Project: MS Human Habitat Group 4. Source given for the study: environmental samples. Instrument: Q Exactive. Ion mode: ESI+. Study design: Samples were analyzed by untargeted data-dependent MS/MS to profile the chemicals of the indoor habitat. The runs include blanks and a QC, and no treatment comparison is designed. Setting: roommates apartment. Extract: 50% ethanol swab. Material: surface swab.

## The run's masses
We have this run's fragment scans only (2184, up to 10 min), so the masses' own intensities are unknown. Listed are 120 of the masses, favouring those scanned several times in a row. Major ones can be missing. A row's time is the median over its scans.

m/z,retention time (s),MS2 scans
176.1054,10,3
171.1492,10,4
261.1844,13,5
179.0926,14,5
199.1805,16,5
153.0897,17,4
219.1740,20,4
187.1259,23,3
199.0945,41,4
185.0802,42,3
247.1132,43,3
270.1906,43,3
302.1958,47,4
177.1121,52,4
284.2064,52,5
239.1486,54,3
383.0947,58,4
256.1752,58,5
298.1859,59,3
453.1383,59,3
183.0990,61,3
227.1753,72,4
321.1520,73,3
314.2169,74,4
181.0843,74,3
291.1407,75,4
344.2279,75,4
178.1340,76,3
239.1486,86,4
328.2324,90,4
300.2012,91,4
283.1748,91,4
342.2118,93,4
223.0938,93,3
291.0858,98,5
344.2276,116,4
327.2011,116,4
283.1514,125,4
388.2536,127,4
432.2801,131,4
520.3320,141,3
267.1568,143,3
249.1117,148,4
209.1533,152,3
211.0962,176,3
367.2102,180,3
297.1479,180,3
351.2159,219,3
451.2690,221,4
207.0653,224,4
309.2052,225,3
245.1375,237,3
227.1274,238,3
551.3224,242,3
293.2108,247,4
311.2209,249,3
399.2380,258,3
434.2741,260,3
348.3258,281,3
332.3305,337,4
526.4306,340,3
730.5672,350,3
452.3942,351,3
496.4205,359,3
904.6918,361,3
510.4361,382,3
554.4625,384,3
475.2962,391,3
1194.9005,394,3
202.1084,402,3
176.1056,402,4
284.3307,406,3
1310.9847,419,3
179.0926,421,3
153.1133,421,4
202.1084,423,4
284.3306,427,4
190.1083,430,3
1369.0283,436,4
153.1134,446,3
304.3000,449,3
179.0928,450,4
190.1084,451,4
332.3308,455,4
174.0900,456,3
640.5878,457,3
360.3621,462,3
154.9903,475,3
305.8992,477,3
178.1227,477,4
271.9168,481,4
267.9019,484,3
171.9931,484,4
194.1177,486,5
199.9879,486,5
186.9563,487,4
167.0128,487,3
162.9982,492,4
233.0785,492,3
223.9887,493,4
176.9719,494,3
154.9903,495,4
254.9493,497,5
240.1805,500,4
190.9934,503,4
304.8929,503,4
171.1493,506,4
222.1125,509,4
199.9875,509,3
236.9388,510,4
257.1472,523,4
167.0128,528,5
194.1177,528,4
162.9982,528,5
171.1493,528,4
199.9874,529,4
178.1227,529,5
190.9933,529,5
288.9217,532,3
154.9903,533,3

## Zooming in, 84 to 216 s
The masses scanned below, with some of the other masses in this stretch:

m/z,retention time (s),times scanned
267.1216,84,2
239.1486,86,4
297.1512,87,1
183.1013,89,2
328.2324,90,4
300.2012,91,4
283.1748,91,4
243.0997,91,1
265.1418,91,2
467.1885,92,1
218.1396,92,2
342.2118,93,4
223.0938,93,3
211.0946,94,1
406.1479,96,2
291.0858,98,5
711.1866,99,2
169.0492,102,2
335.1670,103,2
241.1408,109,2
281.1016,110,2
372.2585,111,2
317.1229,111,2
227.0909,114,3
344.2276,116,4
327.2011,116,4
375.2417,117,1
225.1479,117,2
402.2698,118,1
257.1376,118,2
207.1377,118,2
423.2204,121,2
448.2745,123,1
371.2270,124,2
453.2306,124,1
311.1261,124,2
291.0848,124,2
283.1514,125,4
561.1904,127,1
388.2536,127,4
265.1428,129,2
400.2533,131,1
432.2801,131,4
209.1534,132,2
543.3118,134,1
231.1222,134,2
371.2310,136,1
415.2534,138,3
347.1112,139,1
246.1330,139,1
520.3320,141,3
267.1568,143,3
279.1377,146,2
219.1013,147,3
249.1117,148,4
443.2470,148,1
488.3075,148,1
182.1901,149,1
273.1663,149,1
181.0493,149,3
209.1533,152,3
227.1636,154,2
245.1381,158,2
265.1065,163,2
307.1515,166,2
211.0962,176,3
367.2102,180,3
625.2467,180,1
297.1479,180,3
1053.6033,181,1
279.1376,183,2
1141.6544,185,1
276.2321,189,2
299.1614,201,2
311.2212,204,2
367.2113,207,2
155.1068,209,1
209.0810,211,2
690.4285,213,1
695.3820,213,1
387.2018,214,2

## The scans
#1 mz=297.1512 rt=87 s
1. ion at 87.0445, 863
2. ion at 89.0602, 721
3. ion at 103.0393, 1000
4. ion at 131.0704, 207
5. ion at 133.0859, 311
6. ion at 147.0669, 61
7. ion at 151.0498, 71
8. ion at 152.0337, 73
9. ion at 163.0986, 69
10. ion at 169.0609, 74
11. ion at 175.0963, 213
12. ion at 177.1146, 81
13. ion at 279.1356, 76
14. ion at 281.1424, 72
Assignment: Probably not a sample metabolite as such: magnesium adduct ion, MgC10H24N3O4Na+.

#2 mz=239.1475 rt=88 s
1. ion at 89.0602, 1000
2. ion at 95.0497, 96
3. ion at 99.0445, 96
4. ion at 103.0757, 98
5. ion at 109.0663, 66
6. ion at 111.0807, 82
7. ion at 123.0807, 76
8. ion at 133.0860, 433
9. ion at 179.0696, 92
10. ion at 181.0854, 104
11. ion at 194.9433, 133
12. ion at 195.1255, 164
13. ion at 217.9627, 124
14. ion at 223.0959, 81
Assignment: Tentative composition C10H23O6+. This scan alone may not settle the call.
Candidates for C10H22O6 [M+H]+, with the chance of each:
  pentaethylene glycol, OCCOCCOCCOCCOCCO, p=0.27
  other, p=0.73

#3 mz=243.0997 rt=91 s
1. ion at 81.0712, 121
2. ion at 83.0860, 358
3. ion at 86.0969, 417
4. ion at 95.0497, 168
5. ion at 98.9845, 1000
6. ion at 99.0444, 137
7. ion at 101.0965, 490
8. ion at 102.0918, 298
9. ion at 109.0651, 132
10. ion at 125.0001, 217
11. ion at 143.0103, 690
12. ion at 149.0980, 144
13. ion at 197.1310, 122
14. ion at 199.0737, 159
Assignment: Small ions: 102.0918 C5H12NO+, 101.0965 C6H13O+, 95.0497 C6H7O+, 86.0969 C5H12N+, 83.0860 C6H11+. Possible markers: 86.0969 (leucine or isoleucine immonium).

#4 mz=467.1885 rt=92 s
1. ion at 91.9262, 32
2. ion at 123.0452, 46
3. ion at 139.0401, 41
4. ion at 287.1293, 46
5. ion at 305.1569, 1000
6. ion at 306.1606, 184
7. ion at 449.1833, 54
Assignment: Ion C21H32NaO10+, likely [M+Na]+ of C21H32O10; structure open. This ion alone may not settle the call.

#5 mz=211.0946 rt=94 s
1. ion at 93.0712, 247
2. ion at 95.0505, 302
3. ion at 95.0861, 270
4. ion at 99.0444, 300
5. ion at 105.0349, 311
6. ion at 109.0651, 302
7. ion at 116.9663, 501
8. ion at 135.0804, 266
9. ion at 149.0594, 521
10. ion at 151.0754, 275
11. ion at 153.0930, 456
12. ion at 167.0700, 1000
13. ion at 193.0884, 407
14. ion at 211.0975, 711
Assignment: Small ions: 135.0804 C9H11O+, 99.0444 C5H7O2+, 95.0861 C7H11+.

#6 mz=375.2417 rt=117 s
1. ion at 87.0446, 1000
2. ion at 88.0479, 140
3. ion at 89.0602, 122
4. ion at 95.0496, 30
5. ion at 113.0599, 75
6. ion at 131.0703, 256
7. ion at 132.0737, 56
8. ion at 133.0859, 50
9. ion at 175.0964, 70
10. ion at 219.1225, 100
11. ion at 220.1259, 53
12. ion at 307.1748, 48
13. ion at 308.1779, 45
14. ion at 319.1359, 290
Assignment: Tentative composition C15H36NO9+. What was isolated is the M+1 isotope of that ion.

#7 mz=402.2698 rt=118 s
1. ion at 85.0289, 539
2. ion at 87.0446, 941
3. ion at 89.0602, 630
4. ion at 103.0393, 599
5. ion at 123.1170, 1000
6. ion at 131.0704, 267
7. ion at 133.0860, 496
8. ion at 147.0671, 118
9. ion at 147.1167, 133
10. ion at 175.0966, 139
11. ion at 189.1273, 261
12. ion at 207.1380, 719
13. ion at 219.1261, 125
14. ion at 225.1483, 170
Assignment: Ion C17H40NO9+, likely [M+NH4]+ of C17H36O9; structure open. This scan alone may not settle the call.

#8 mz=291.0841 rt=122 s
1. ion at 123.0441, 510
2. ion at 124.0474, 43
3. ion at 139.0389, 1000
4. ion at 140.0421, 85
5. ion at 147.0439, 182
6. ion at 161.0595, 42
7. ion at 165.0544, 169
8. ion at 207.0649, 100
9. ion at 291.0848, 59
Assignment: Likely epicatechin, Oc1cc(O)c2c(c1)OC(c1ccc(O)c(O)c1)C(O)C2 (C15H14O6, [M+H]+). Likely class: Flavonoids.
Candidates for C15H14O6 [M+H]+, with the chance of each:
  epicatechin, Oc1cc(O)c2c(c1)OC(c1ccc(O)c(O)c1)C(O)C2, p=0.84
  other, p=0.16

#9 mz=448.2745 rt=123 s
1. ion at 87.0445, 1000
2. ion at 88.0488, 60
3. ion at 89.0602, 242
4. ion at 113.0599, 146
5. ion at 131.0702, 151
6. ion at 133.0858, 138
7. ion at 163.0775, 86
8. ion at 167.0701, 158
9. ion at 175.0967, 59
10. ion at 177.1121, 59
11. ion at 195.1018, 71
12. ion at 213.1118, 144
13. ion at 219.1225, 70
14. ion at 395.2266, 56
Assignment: Tentative composition C18H42NO11+.

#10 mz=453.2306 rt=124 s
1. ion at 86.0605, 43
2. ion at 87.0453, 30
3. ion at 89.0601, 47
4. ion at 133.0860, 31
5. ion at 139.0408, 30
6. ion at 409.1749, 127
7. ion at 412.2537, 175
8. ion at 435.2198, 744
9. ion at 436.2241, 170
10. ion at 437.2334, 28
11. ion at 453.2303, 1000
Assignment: Mass differences fit H2O to 435.2198. Small ions: 89.0601 C4H9O2+, 86.0605 C4H8NO+.

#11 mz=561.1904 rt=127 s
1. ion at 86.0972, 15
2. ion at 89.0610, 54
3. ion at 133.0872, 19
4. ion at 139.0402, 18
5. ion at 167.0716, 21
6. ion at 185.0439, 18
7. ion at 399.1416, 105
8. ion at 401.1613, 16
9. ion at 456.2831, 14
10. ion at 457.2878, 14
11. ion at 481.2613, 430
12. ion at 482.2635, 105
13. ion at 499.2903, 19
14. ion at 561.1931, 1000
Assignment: Ion C26H34NaO12+, likely [M+Na]+ of C26H34O12; structure open.

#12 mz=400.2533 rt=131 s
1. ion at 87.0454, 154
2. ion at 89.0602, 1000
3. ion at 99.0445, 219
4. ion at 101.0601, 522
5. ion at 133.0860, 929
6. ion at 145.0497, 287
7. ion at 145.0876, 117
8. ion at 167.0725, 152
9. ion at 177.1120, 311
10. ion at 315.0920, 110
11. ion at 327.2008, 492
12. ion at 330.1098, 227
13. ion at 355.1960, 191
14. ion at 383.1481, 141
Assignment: Mass differences fit C2H7N to 355.1960. Ion C17H38NO9+, likely [M+NH4]+ of C17H34O9; structure open.
Candidates for C17H34O9 [M+NH4]+, with the chance of each:
  CCOC(=O)CCOCCOCCOCCOCCOCCOCCO, p=0.24
  OCCOCCOCCOCCOCCOCCOCCOCC1CO1, p=0.11
  other, p=0.65

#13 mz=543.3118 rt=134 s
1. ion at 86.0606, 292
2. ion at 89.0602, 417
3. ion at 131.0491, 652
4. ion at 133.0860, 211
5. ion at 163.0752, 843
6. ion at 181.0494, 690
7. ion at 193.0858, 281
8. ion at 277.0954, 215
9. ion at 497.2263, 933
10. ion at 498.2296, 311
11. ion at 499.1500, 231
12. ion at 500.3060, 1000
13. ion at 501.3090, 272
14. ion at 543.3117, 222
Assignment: Mass differences fit HNCO to 500.3060. Small ions: 89.0602 C4H9O2+, 86.0606 C4H8NO+. Possible markers: 89.0602 (polyethylene glycol unit).

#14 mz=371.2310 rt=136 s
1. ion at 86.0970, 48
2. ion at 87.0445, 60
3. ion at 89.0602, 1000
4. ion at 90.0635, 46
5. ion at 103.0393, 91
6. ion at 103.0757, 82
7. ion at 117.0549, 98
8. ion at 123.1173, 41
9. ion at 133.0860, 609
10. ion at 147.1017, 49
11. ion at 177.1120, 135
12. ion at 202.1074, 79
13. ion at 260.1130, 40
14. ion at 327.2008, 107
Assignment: Small ions: 117.0549 C5H9O3+, 103.0757 C5H11O2+, 103.0393 C4H7O3+, 89.0602 C4H9O2+, 87.0445 C4H7O2+. Possible markers: 89.0602 (polyethylene glycol unit).

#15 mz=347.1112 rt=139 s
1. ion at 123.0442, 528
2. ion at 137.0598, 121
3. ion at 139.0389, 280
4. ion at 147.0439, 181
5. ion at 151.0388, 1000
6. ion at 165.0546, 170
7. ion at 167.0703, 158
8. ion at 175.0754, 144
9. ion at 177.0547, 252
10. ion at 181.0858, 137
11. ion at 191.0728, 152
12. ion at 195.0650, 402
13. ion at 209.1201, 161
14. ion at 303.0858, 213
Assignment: Ion C18H19O7+, likely [M+H]+ of C18H18O7; structure open.

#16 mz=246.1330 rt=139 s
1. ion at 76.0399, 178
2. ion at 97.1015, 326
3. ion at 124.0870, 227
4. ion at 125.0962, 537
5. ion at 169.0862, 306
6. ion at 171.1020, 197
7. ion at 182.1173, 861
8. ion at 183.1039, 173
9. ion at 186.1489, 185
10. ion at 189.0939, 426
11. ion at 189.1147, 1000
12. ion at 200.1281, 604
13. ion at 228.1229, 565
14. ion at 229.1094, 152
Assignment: Mass differences fit H2O to 228.1229, CH2O2 to 200.1281, CH2O2 + H2O to 182.1173, C2H5NO2 to 171.1020. Ion C11H20NO5+, likely [M+H]+ of C11H19NO5; structure open. Likely class: Carboxylic acids and derivatives.
Candidates for C11H19NO5 [M+H]+, with the chance of each:
  9-(carboxymethylamino)-9-oxononanoic acid, O=C(O)CCCCCCCC(=O)NCC(=O)O (in silico), p=0.22
  other, p=0.78

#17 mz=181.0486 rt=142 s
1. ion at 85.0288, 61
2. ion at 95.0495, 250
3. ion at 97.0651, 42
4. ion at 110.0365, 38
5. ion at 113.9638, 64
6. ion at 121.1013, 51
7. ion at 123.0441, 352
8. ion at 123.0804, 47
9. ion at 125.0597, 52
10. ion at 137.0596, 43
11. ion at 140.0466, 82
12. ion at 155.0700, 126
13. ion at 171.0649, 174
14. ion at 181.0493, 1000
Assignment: Mass differences fit CO2 to 137.0596, C3H2O3 to 95.0495. [M+H-H2O]+ of C9H10O5; probably Syringic acid, COc1cc(C(=O)O)cc(OC)c1O or a near isomer.
Candidates for C9H10O5 [M+H-H2O]+, with the chance of each:
  Syringic acid, COc1cc(C(=O)O)cc(OC)c1O, p=0.30
  other, p=0.70

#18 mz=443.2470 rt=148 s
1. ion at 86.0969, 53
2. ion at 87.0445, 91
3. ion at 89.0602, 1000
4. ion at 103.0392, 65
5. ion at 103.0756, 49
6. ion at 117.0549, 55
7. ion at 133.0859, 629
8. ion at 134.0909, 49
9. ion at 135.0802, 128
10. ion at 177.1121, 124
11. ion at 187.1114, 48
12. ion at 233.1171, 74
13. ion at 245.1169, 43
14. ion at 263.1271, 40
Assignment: Ion C19H39O11+, likely [M+H]+ of C19H38O11; structure open.
Candidates for C19H38O11 [M+H]+, with the chance of each:
  O=C(O)CCOCCOCCOCCOCCOCCOCCOCCOCCO, p=0.18
  COC(=O)COCCOCCOCCOCCOCCOCCOCCOCCO, p=0.06
  other, p=0.76

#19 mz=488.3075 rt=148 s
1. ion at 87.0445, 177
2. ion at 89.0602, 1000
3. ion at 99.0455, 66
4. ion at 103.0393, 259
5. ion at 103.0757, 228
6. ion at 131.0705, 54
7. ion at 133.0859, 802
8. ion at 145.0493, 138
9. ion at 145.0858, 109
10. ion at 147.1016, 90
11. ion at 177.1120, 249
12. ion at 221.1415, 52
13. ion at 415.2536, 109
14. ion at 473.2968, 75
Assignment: Tentative composition C21H46NO11+. This scan alone may not settle the call.
Candidates for C21H42O11 [M+NH4]+, with the chance of each:
  CCOC(=O)CCOCCOCCOCCOCCOCCOCCOCCOCCO, p=0.39
  other, p=0.61

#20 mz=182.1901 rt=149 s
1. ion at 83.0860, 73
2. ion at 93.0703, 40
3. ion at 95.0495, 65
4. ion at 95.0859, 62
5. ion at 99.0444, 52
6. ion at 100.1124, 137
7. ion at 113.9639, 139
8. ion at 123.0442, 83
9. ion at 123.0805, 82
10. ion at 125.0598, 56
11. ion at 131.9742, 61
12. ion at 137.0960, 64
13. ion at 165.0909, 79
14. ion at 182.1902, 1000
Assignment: Ion formula C12H24N+; adduct and structure open.

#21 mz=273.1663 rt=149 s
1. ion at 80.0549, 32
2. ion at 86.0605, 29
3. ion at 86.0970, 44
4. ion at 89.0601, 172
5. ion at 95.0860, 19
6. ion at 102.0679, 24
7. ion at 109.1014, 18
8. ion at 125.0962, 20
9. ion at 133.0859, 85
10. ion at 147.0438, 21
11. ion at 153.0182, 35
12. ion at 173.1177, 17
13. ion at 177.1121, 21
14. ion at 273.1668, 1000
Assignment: Small ions: 109.1014 C8H13+, 95.0860 C7H11+, 89.0601 C4H9O2+. Possible markers: 89.0601 (polyethylene glycol unit).

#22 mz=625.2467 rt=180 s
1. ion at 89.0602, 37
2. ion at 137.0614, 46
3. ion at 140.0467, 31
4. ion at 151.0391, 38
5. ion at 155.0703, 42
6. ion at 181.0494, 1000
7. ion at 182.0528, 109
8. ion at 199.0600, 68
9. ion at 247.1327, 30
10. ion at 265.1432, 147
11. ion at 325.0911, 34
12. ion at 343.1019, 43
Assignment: [M+H]+ of C30H40O14; a weak lead is COc1cc(C(=O)OCC2OC(OC3CC4(C)COC(C)(C3)C4(O)C=CC(C)=CC(=O)O)C(O)C(O)C2O)cc(OC)c1O or something close to it. Likely class: Tannins.

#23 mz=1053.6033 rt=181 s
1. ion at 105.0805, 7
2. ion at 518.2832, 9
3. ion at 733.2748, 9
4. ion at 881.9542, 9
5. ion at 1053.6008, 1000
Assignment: Tentative composition C46H94NaO24+. This ion alone may not settle the call.

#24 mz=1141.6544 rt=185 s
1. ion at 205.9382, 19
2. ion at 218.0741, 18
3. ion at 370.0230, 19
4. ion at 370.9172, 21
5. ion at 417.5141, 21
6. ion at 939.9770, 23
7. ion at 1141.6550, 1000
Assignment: Tentative composition C50H102NaO26+. This ion alone may not settle the call.

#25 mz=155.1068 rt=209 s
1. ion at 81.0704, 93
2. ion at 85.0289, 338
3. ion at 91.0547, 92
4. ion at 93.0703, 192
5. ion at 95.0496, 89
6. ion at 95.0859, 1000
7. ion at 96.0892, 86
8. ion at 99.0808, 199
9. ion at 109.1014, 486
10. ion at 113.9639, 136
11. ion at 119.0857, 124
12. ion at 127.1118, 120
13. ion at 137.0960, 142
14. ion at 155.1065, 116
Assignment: Ion formula C9H15O2+; adduct and structure open.

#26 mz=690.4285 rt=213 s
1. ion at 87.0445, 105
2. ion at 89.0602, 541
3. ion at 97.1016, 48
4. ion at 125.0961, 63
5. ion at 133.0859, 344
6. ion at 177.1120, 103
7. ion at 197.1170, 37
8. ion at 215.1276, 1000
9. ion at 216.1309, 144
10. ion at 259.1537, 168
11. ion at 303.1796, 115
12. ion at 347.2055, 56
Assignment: Ion C31H64NO15+, likely [M+NH4]+ of C31H60O15; structure open.
Candidates for C31H60O15 [M+NH4]+, with the chance of each:
  O=C(O)CCCCCCCC(=O)OCCOCCOCCOCCOCCOCCOCCOCCOCCOCCOCCO (in silico), p=0.20
  other, p=0.80

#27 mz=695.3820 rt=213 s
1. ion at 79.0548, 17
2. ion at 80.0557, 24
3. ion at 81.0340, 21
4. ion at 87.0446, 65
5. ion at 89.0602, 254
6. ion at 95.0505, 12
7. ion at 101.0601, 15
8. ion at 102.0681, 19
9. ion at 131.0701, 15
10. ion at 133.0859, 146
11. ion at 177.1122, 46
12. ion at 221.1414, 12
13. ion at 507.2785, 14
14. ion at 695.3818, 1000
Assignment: Elutes with scan 26, and together they fit one molecule, C31H60O15, as [M+NH4]+ there and [M+Na]+ here. So this ion is probably C31H60NaO15+.

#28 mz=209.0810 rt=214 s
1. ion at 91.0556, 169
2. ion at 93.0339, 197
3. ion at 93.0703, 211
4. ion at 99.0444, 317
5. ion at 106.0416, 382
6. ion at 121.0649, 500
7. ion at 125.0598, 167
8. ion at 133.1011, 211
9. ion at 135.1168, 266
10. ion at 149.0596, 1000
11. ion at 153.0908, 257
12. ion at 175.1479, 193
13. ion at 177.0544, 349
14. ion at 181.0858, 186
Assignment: Ion formula C11H13O4+; adduct and structure open.

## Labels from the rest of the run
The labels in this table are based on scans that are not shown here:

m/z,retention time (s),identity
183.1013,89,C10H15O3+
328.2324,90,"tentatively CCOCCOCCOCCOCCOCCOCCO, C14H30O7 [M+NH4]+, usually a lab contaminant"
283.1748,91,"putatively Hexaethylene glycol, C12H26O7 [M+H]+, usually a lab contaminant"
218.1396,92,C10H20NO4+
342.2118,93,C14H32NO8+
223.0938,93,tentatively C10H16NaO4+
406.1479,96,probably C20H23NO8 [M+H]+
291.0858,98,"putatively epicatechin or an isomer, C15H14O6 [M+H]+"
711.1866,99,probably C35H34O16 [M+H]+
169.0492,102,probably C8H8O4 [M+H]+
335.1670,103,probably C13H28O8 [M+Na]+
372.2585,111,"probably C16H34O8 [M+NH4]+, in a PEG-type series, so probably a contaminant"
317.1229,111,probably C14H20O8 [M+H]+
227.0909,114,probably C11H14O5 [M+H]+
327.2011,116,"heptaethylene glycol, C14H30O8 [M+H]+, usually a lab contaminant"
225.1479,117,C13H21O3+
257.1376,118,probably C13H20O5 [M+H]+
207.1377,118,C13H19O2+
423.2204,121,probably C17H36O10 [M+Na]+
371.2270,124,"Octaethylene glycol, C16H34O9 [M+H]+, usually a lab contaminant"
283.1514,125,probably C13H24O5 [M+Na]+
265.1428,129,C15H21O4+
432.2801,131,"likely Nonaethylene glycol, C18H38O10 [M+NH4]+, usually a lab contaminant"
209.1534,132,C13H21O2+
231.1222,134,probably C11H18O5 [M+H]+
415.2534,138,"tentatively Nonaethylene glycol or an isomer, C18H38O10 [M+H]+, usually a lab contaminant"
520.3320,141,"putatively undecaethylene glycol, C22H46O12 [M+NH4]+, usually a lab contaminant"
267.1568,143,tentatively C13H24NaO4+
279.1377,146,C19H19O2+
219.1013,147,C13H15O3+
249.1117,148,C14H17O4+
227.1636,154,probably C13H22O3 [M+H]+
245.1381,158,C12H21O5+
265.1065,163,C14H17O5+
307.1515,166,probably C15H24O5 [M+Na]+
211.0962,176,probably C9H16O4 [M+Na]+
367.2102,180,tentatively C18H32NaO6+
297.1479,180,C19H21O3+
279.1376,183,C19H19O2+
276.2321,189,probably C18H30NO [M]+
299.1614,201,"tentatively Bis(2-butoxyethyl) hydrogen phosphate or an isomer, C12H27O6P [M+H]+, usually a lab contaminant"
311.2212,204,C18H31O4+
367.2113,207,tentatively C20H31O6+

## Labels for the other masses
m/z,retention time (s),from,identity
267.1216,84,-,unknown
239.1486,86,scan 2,tentatively C10H23O6+
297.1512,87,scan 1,probably a magnesium adduct ion
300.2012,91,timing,"probably [M+NH4]+ of the molecule that gives 283.1748 (putatively Hexaethylene glycol), usually a lab contaminant"
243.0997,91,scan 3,unknown
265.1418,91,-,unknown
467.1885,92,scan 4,probably C21H32O10 [M+Na]+
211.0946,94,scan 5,unknown
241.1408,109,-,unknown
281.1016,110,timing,probably [M+H-2H2O]+ of the molecule that gives 317.1229 (C14H20O8)
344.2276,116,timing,"probably [M+NH4]+ of the molecule that gives 327.2011 (heptaethylene glycol), usually a lab contaminant"
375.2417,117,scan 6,perhaps an isotope peak of C15H36NO9+
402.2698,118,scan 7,probably C17H36O9 [M+NH4]+
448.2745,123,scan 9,tentatively C18H42NO11+
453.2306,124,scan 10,unknown
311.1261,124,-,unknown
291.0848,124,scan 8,"likely epicatechin, C15H14O6 [M+H]+"
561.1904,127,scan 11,probably C26H34O12 [M+Na]+
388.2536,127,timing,"probably [M+NH4]+ of the molecule that gives 371.2270 (Octaethylene glycol), usually a lab contaminant"
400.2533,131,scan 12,probably C17H34O9 [M+NH4]+
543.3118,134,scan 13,unknown
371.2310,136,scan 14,unknown
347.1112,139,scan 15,probably C18H18O7 [M+H]+
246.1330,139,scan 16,probably C11H19NO5 [M+H]+
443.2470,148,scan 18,probably C19H38O11 [M+H]+
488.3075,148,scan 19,tentatively C21H46NO11+
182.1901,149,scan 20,probably C12H24N+
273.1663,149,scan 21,unknown
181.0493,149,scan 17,"likely Syringic acid or an isomer, C9H10O5 [M+H-H2O]+"
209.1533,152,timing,probably [M+H-H2O]+ of the molecule that gives 227.1636 (C13H22O3)
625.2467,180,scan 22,"tentatively COc1cc(C(=O)OCC2OC(OC3CC4(C)COC(C)(C3)C4(O)C=CC(C)=CC(=O)O)C(O)C(O)C2O)cc(OC)c1O or an isomer, C30H40O14 [M+H]+"
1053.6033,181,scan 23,tentatively C46H94NaO24+
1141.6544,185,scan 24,tentatively C50H102NaO26+
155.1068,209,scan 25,C9H15O2+
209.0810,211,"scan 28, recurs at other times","C11H13O4+ (perhaps background, or a peak's tail)"
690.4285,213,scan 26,probably C31H60O15 [M+NH4]+
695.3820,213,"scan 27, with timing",probably [M+Na]+ of the molecule that gives 690.4285 (C31H60O15)
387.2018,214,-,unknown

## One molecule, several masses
- At 91 s, 2 masses probably come from one molecule, putatively Hexaethylene glycol (C12H26O7), usually a lab contaminant: 283.1748 [M+H]+ and 300.2012 [M+NH4]+.
- At 111 s, 2 masses probably come from one molecule, C14H20O8: 317.1229 [M+H]+ and 281.1016 [M+H-2H2O]+.
- At 116 s, 2 masses probably come from one molecule, heptaethylene glycol (C14H30O8), usually a lab contaminant: 327.2011 [M+H]+ and 344.2276 [M+NH4]+.
- At 124 s, 2 masses probably come from one molecule, Octaethylene glycol (C16H34O9), usually a lab contaminant: 371.2270 [M+H]+ and 388.2536 [M+NH4]+.
- At 154 s, 2 masses probably come from one molecule, C13H22O3: 227.1636 [M+H]+ and 209.1533 [M+H-H2O]+.
- At 213 s, 2 masses probably come from one molecule, C31H60O15: 690.4285 [M+NH4]+ and 695.3820 [M+Na]+.